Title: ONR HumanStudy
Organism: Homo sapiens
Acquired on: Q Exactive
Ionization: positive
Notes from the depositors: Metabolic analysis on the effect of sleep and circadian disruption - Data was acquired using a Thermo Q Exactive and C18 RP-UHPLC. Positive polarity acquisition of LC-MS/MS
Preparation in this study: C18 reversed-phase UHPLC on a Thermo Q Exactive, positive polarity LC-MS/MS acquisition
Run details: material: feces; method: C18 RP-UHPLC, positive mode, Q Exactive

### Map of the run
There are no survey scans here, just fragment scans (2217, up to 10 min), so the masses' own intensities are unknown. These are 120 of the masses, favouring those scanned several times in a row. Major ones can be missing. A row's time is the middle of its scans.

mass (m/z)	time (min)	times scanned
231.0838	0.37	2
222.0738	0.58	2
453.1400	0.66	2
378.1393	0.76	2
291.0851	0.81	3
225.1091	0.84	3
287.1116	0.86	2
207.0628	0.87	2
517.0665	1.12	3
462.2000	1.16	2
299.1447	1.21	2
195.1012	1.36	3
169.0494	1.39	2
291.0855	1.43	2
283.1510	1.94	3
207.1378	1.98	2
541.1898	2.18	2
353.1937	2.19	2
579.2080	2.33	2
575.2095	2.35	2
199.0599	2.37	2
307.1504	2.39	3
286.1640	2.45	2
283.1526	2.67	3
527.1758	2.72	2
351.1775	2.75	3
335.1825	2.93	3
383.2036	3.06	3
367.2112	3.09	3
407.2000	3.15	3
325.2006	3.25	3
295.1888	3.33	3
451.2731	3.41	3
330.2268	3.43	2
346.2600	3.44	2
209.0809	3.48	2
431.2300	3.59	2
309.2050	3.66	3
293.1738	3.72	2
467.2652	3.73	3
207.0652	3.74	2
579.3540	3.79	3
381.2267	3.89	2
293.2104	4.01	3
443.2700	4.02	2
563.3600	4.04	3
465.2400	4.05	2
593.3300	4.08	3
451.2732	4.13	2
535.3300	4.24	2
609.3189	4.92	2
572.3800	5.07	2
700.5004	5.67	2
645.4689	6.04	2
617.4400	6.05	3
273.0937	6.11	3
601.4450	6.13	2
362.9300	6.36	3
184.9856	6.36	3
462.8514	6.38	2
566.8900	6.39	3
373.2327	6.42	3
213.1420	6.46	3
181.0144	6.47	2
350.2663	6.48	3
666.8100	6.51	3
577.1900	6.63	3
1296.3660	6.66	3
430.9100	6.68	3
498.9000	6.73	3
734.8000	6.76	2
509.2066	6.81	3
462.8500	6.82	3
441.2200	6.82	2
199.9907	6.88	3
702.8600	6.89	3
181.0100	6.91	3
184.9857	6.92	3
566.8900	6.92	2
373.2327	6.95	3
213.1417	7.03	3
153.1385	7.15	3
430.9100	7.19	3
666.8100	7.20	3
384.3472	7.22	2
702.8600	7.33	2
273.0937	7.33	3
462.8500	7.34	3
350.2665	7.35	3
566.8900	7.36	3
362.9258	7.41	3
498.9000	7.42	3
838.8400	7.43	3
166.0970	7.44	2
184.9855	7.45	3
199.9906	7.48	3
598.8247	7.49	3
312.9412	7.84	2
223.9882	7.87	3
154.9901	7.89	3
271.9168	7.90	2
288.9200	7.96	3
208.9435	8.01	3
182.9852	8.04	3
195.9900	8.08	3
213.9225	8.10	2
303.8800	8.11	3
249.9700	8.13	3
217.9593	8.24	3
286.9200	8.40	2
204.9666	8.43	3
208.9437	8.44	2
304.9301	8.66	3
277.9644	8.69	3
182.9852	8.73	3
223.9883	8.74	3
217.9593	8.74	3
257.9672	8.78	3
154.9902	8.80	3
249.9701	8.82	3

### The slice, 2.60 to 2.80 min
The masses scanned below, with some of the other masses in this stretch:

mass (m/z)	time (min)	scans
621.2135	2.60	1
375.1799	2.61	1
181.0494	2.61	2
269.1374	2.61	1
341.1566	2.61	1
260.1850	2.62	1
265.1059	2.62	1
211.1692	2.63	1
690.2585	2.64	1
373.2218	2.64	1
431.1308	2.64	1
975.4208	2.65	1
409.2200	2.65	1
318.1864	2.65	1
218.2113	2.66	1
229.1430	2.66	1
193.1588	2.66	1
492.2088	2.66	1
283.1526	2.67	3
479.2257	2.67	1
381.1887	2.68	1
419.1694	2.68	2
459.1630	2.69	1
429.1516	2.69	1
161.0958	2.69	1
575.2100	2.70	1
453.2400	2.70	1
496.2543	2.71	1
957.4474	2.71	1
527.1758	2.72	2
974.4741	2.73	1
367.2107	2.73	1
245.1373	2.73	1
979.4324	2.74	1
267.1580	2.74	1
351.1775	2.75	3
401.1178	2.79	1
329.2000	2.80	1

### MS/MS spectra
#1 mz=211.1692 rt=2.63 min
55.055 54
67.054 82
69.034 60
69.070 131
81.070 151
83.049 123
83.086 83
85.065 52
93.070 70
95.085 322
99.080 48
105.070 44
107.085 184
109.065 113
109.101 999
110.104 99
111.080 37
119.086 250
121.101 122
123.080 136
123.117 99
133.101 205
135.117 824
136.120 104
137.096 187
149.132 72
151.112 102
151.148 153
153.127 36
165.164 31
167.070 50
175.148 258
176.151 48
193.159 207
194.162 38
Likely formula C13H22O2 ([M+H]+, ion C13H23O2+).
Fragment ions: 55.055 = C4H7+ | 67.054 = C5H7+ | 69.034 = C4H5O+ | 69.070 = C5H9+ | 81.070 = C6H9+ | 83.049 = C5H7O+ | 83.086 = C6H11+ | 85.065 = C5H9O+ | 93.070 = C7H9+ | 95.085 = C7H11+ | 99.080 = C6H11O+ | 105.070 = C8H9+ | 107.085 = C8H11+ | 109.065 = C7H9O+ | 109.101 = C8H13+ | 121.101 = C9H13+ (C4H10O2 lost) | 123.117 = C9H15+ (C4H8O2 lost) | 133.101 = C10H13+ | 135.117 = C10H15+ (C3H8O2 lost) | 137.096 = C9H13O+ (C4H10O lost) | 149.132 = C11H17+ (C2H6O2 lost) | 151.112 = C10H15O+ (C3H8O lost) | 151.148 = C11H19+ (C2H4O2 lost) | 175.148 = C13H19+ (2 H2O lost) | 193.159 = C13H21O+ (H2O lost)

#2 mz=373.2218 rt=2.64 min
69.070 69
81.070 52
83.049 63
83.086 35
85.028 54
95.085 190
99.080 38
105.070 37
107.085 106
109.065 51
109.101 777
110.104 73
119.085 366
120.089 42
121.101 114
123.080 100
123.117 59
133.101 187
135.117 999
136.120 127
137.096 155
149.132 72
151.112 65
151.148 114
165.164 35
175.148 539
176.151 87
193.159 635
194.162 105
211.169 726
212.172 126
Likely formula C19H32O7 ([M+H]+, ion C19H33O7+). Class: Fatty Acyls.
Fragment ions: 69.070 = C5H9+ | 81.070 = C6H9+ | 83.049 = C5H7O+ | 85.028 = C4H5O2+ | 95.085 = C7H11+ | 107.085 = C8H11+ | 109.065 = C7H9O+ | 109.101 = C8H13+ | 119.085 = C9H11+ | 121.101 = C9H13+ | 123.117 = C9H15+ | 133.101 = C10H13+ | 135.117 = C10H15+ | 137.096 = C9H13O+ | 149.132 = C11H17+ | 151.112 = C10H15O+ | 151.148 = C11H19+ | 175.148 = C13H19+ | 193.159 = C13H21O+ | 211.169 = C13H23O2+
Structure candidates for C19H32O7 [M+H]+, most likely first: CC1=CC(=O)CC(C)(C)C1CCC(C)OC1OC(CO)C(O)C(O)C1O 0.12 | something else 0.88

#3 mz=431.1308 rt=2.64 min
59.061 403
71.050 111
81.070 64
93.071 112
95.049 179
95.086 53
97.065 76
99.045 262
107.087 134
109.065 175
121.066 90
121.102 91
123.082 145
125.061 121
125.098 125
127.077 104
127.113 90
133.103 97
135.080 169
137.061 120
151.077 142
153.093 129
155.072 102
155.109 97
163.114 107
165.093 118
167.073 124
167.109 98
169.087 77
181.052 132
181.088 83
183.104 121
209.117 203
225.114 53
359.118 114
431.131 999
Fragments with one fitting formula: 127.113 C8H15O+, 127.077 C7H11O2+, 125.061 C7H9O2+, 121.102 C9H13+, 121.066 C8H9O+, 107.087 C8H11+, 99.045 C5H7O2+, 95.086 C7H11+, 93.071 C7H9+, 81.070 C6H9+, 59.061 C2H7N2+.

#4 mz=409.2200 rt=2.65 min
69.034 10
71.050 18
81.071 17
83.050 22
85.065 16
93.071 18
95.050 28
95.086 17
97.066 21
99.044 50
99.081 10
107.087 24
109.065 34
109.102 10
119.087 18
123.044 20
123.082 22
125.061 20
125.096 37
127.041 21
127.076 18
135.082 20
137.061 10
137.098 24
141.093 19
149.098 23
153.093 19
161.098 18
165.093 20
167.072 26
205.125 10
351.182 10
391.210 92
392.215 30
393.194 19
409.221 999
Likely formula C20H34O7 ([M+Na]+, ion C20H34NaO7+).
Fragment ions: 69.034 = C4H5O+ | 71.050 = C4H7O+ | 81.071 = C6H9+ | 83.050 = C5H7O+ | 85.065 = C5H9O+ | 93.071 = C7H9+ | 95.050 = C6H7O+ | 95.086 = C7H11+ | 97.066 = C6H9O+ | 99.044 = C5H7O2+ | 99.081 = C6H11O+ | 107.087 = C8H11+ | 109.065 = C7H9O+ | 109.102 = C8H13+ | 119.087 = C9H11+ | 123.044 = C7H7O2+ | 125.061 = C7H9O2+ | 127.076 = C7H11O2+ | 391.210 = C20H32NaO6+ (H2O lost) | 409.221 = C20H34NaO7+ precursor

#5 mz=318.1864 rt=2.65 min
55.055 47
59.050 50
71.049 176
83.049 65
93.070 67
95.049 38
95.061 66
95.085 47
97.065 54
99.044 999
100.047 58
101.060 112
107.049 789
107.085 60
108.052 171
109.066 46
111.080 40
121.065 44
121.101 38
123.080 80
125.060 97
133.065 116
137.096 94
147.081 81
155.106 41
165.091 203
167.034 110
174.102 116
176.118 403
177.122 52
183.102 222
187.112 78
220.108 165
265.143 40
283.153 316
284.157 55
Fragments with one fitting formula: 107.085 C8H11+, 95.061 C5H7N2+, 93.070 C7H9+, 59.050 C3H7O+.

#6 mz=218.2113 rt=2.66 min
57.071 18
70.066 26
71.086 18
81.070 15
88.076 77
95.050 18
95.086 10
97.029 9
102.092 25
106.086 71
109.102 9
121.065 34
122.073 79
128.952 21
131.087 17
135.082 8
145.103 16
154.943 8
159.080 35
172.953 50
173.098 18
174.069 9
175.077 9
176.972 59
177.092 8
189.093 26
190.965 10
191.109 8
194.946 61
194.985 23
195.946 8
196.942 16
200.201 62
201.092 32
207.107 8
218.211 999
Ion formula probably C12H28NO2+.

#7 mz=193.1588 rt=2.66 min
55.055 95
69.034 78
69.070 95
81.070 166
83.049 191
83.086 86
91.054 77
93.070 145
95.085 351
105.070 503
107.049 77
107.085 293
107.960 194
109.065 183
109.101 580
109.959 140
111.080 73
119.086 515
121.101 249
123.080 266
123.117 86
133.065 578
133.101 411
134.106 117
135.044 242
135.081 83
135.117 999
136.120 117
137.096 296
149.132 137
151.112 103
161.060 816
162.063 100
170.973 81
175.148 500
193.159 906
Appears at about the same time as scan 1, and together they fit one molecule, C13H22O2, as [M+H]+ there and [M+H-H2O]+ here. That would make the ion C13H21O+.
Fragment ions: 55.055 = C4H7+ | 69.034 = C4H5O+ | 69.070 = C5H9+ | 81.070 = C6H9+ | 83.049 = C5H7O+ | 83.086 = C6H11+ | 91.054 = C7H7+ | 93.070 = C7H9+ | 95.085 = C7H11+ (C6H10O lost) | 105.070 = C8H9+ (C5H12O lost) | 107.049 = C7H7O+ (C6H14 lost) | 107.085 = C8H11+ (C5H10O lost) | 109.065 = C7H9O+ (C6H12 lost) | 109.101 = C8H13+ (C5H8O lost) | 111.080 = C7H11O+ (C6H10 lost) | 119.086 = C9H11+ (C4H10O lost) | 121.101 = C9H13+ (C4H8O lost) | 123.117 = C9H15+ (C4H6O lost) | 133.101 = C10H13+ (C3H8O lost) | 135.117 = C10H15+ (C3H6O lost) | 137.096 = C9H13O+ (C4H8 lost) | 149.132 = C11H17+ (C2H4O lost) | 151.112 = C10H15O+ (C3H6 lost) | 175.148 = C13H19+ (H2O lost) | 193.159 = C13H21O+ precursor

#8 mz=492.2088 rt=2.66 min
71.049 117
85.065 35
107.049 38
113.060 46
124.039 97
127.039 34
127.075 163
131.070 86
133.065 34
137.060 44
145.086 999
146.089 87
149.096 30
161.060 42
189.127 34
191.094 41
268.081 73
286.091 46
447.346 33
Likely formula C21H30O12 ([M+NH4]+, ion C21H34NO12+). This scan alone may not settle the call.
Fragment ions: 71.049 = C4H7O+ | 113.060 = C6H9O2+ | 127.075 = C7H11O2+ | 131.070 = C6H11O3+ | 137.060 = C8H9O2+ | 145.086 = C7H13O3+ | 161.060 = C10H9O2+ | 268.081 = C12H14NO6+ | 286.091 = C12H16NO7+

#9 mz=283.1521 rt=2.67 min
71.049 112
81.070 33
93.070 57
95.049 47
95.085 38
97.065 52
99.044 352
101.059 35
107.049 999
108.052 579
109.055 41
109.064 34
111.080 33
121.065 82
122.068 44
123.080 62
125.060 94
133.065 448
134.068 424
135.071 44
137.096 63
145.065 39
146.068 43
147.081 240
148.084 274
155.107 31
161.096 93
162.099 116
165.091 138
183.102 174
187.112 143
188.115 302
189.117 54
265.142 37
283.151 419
Composition C15H23O5+; not identified further. This scan alone may not settle the call.
Fragment ions: 71.049 = C4H7O+ | 93.070 = C7H9+ | 95.049 = C6H7O+ | 97.065 = C6H9O+ | 99.044 = C5H7O2+ | 107.049 = C7H7O+ | 121.065 = C8H9O+ | 125.060 = C7H9O2+ | 133.065 = C9H9O+ | 137.096 = C9H13O+ | 147.081 = C10H11O+ | 161.096 = C11H13O+ | 165.091 = C10H13O2+ | 183.102 = C10H15O3+ | 187.112 = C13H15O+ | 283.151 = C15H23O5+ precursor
Structure candidates for C15H22O5 [M+H]+, most likely first: 2,5,8,11,14-Pentadecanepentone, CC(=O)CCC(=O)CCC(=O)CCC(=O)CCC(C)=O 0.12 | 4,4-bis(2-oxopropyl)nonane-2,5,8-trione, CC(=O)CCC(=O)C(CC(C)=O)(CC(C)=O)CC(C)=O 0.06 | something else 0.82

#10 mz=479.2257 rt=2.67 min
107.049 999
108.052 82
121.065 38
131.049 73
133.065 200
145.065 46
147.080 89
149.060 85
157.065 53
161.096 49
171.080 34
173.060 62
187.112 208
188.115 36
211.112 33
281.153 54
[M+H]+ of C25H34O9; a weak lead is OCC1OC(OC(CCc2ccc(O)cc2)CC(O)CCc2ccc(O)cc2)C(O)C(O)C1O or something close to it.
Fragment ions: 107.049 = C7H7O+ | 131.049 = C9H7O+ | 133.065 = C9H9O+ | 145.065 = C10H9O+ | 147.080 = C10H11O+ | 149.060 = C9H9O2+ | 157.065 = C11H9O+ | 161.096 = C11H13O+ | 173.060 = C11H9O2+ | 187.112 = C13H15O+ | 281.153 = C19H21O2+

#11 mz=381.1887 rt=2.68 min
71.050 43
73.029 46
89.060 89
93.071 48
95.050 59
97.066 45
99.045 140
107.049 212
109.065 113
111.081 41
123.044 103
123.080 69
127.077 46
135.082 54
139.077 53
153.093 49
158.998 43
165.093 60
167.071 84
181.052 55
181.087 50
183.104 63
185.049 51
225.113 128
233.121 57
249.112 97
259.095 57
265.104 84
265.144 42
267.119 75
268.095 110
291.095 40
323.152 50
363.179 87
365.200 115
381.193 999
Neutral losses: H2O to 363.179. Fragments with one fitting formula: 111.081 C7H11O+, 99.045 C5H7O2+, 97.066 C6H9O+, 95.050 C6H7O+, 93.071 C7H9+, 89.060 C4H9O2+, 73.029 C3H5O2+. Commonly read as 89.060 (polyethylene glycol unit), though other structures fit.

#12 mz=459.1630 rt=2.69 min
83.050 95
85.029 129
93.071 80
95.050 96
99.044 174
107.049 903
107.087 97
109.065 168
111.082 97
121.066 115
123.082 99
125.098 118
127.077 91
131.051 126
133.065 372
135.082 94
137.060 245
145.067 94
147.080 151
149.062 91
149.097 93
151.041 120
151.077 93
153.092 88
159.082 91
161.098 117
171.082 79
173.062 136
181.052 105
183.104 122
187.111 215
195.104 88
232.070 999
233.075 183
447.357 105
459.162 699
Likely formula C22H28O9 ([M+Na]+, ion C22H28NaO9+).
Fragment ions: 83.050 = C5H7O+ | 85.029 = C4H5O2+ | 93.071 = C7H9+ | 95.050 = C6H7O+ | 99.044 = C5H7O2+ | 107.049 = C7H7O+ | 107.087 = C8H11+ | 109.065 = C7H9O+ | 111.082 = C7H11O+ | 121.066 = C8H9O+ | 127.077 = C7H11O2+ | 133.065 = C9H9O+ | 137.060 = C8H9O2+ | 147.080 = C10H11O+ | 187.111 = C13H15O+ | 459.162 = C22H28NaO9+ precursor
Structure candidates for C22H28O9 [M+Na]+, most likely first: COc1cc(C(O)C(CO)Oc2c(OC)cc(C=CCO)cc2OC)cc(OC)c1O 0.44 | something else 0.56

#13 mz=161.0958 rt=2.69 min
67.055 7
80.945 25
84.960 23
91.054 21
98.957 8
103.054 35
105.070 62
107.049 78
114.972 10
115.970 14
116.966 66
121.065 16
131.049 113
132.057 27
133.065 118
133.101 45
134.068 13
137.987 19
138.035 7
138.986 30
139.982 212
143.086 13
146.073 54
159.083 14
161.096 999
Likely formula C11H12O ([M+H]+, ion C11H13O+).
Fragment ions: 91.054 = C7H7+ (C4H6O lost) | 103.054 = C8H7+ (C3H6O lost) | 105.070 = C8H9+ (C3H4O lost) | 107.049 = C7H7O+ (C4H6 lost) | 121.065 = C8H9O+ (C3H4 lost) | 131.049 = C9H7O+ (C2H6 lost) | 133.065 = C9H9O+ (C2H4 lost) | 133.101 = C10H13+ (CO lost) | 143.086 = C11H11+ (H2O lost) | 161.096 = C11H13O+ precursor

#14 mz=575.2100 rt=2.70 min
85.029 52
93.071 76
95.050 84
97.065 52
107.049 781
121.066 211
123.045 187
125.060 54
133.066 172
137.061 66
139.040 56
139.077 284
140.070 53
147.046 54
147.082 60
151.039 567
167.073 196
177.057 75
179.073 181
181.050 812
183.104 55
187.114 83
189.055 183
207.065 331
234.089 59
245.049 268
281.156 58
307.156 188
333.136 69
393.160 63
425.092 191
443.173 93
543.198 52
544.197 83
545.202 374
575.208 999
Likely formula C27H36O12 ([M+Na]+, ion C27H36NaO12+). Another ion of the same compound would help confirm this.
Fragment ions: 85.029 = C4H5O2+ | 93.071 = C7H9+ | 95.050 = C6H7O+ | 97.065 = C6H9O+ | 107.049 = C7H7O+ | 123.045 = C7H7O2+ | 125.060 = C7H9O2+ | 137.061 = C8H9O2+ | 139.040 = C7H7O3+ | 147.082 = C10H11O+ | 151.039 = C8H7O3+ | 181.050 = C9H9O4+ | 189.055 = C11H9O3+ | 207.065 = C11H11O4+ | 245.049 = C6H13O10+ | 281.156 = C19H21O2+ | 307.156 = C17H23O5+ | 333.136 = C11H25O11+ | 443.173 = C24H27O8+ | 545.202 = C26H34NaO11+ (CH2O lost) | 575.208 = C27H36NaO12+ precursor

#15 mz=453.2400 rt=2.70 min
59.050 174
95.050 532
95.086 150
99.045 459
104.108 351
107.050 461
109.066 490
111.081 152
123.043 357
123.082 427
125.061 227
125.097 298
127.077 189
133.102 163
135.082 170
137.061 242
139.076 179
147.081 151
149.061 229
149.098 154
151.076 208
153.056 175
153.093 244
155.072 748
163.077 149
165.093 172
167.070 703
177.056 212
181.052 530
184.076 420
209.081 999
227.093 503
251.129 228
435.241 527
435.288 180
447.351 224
Fragments with one fitting formula: 133.102 C10H13+, 127.077 C7H11O2+, 125.061 C7H9O2+, 111.081 C7H11O+, 109.066 C7H9O+, 107.050 C7H7O+, 104.108 C5H14NO+, 99.045 C5H7O2+, 95.086 C7H11+, 59.050 C3H7O+. Commonly read as 104.108 (choline), though other structures fit. Tentative formulas, best first: C23H37N2O5S+ 0.09.

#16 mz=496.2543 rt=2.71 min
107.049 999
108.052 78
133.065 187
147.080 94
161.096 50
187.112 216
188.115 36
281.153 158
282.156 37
Comes out with scan 10, and the two masses fit one molecule, C25H34O9, as [M+H]+ there and [M+NH4]+ here. [M+NH4]+ of C25H34O9; a weak lead is OCC1OC(OC(CCc2ccc(O)cc2)CC(O)CCc2ccc(O)cc2)C(O)C(O)C1O or something close to it.
Fragment ions: 107.049 = C7H7O+ | 133.065 = C9H9O+ | 147.080 = C10H11O+ | 161.096 = C11H13O+ | 187.112 = C13H15O+

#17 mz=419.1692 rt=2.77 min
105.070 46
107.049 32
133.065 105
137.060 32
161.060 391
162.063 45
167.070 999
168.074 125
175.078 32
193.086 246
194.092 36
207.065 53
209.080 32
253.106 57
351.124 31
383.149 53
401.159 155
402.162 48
Likely formula C22H26O8 ([M+H]+, ion C22H27O8+).
Fragment ions: 105.070 = C8H9+ | 133.065 = C9H9O+ | 161.060 = C10H9O2+ | 167.070 = C9H11O3+ | 193.086 = C11H13O3+ | 207.065 = C11H11O4+ | 253.106 = C13H17O5+ | 383.149 = C22H23O6+ (2 H2O lost) | 401.159 = C22H25O7+ (H2O lost)
Structure candidates for C22H26O8 [M+H]+, most likely first: 3,4-bis[(4-hydroxy-3,5-dimethoxyphenyl)methyl]oxolan-2-one, COc1cc(CC2COC(=O)C2Cc2cc(OC)c(O)c(OC)c2)cc(OC)c1O (in silico) 0.11 | something else 0.89

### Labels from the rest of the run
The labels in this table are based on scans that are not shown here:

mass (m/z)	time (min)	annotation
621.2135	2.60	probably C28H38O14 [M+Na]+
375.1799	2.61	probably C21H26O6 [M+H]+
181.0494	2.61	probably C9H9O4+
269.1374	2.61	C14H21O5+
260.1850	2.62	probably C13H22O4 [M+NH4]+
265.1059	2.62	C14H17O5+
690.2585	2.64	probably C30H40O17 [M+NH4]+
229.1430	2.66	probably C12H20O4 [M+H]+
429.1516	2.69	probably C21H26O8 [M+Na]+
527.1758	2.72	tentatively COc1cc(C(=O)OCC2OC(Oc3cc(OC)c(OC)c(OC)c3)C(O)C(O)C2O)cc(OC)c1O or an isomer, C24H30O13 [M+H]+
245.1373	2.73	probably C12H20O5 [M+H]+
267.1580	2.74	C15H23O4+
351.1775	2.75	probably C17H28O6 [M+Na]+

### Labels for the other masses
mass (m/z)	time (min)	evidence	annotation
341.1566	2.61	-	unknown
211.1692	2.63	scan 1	probably C13H22O2 [M+H]+
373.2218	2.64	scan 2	probably C19H32O7 [M+H]+
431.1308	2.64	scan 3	unknown
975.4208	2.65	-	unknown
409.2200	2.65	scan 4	probably C20H34O7 [M+Na]+
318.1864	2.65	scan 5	unknown
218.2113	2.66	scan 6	tentatively C12H28NO2+
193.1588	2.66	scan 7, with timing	probably [M+H-H2O]+ of the molecule that gives 211.1692 (C13H22O2)
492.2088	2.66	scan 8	probably C21H30O12 [M+NH4]+
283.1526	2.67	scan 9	probably C15H23O5+
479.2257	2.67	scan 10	tentatively OCC1OC(OC(CCc2ccc(O)cc2)CC(O)CCc2ccc(O)cc2)C(O)C(O)C1O or an isomer, C25H34O9 [M+H]+
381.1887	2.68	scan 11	unknown
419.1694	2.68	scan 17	probably C22H26O8 [M+H]+
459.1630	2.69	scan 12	probably C22H28O9 [M+Na]+
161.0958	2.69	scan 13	probably C11H12O [M+H]+
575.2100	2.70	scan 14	probably C27H36O12 [M+Na]+
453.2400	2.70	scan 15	unknown
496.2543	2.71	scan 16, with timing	probably [M+NH4]+ of the molecule that gives 479.2257 (C25H34O9)
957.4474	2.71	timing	probably [2M+H]+ of the molecule that gives 479.2257 (C25H34O9)
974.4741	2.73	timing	probably [2M+NH4]+ of the molecule that gives 479.2257 (C25H34O9)
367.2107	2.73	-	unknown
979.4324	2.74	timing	probably [2M+Na]+ of the molecule that gives 479.2257 (C25H34O9)
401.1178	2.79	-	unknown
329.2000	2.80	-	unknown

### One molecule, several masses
- At 2.63 min, 2 masses probably come from one molecule, C13H22O2: 211.1692 [M+H]+ and 193.1588 [M+H-H2O]+.
- At 2.67 min, 5 masses probably come from one molecule, tentatively OCC1OC(OC(CCc2ccc(O)cc2)CC(O)CCc2ccc(O)cc2)C(O)C(O)C1O or an isomer (C25H34O9): 479.2257 [M+H]+, 496.2543 [M+NH4]+, 957.4474 [2M+H]+, 979.4324 [2M+Na]+ and 974.4741 [2M+NH4]+.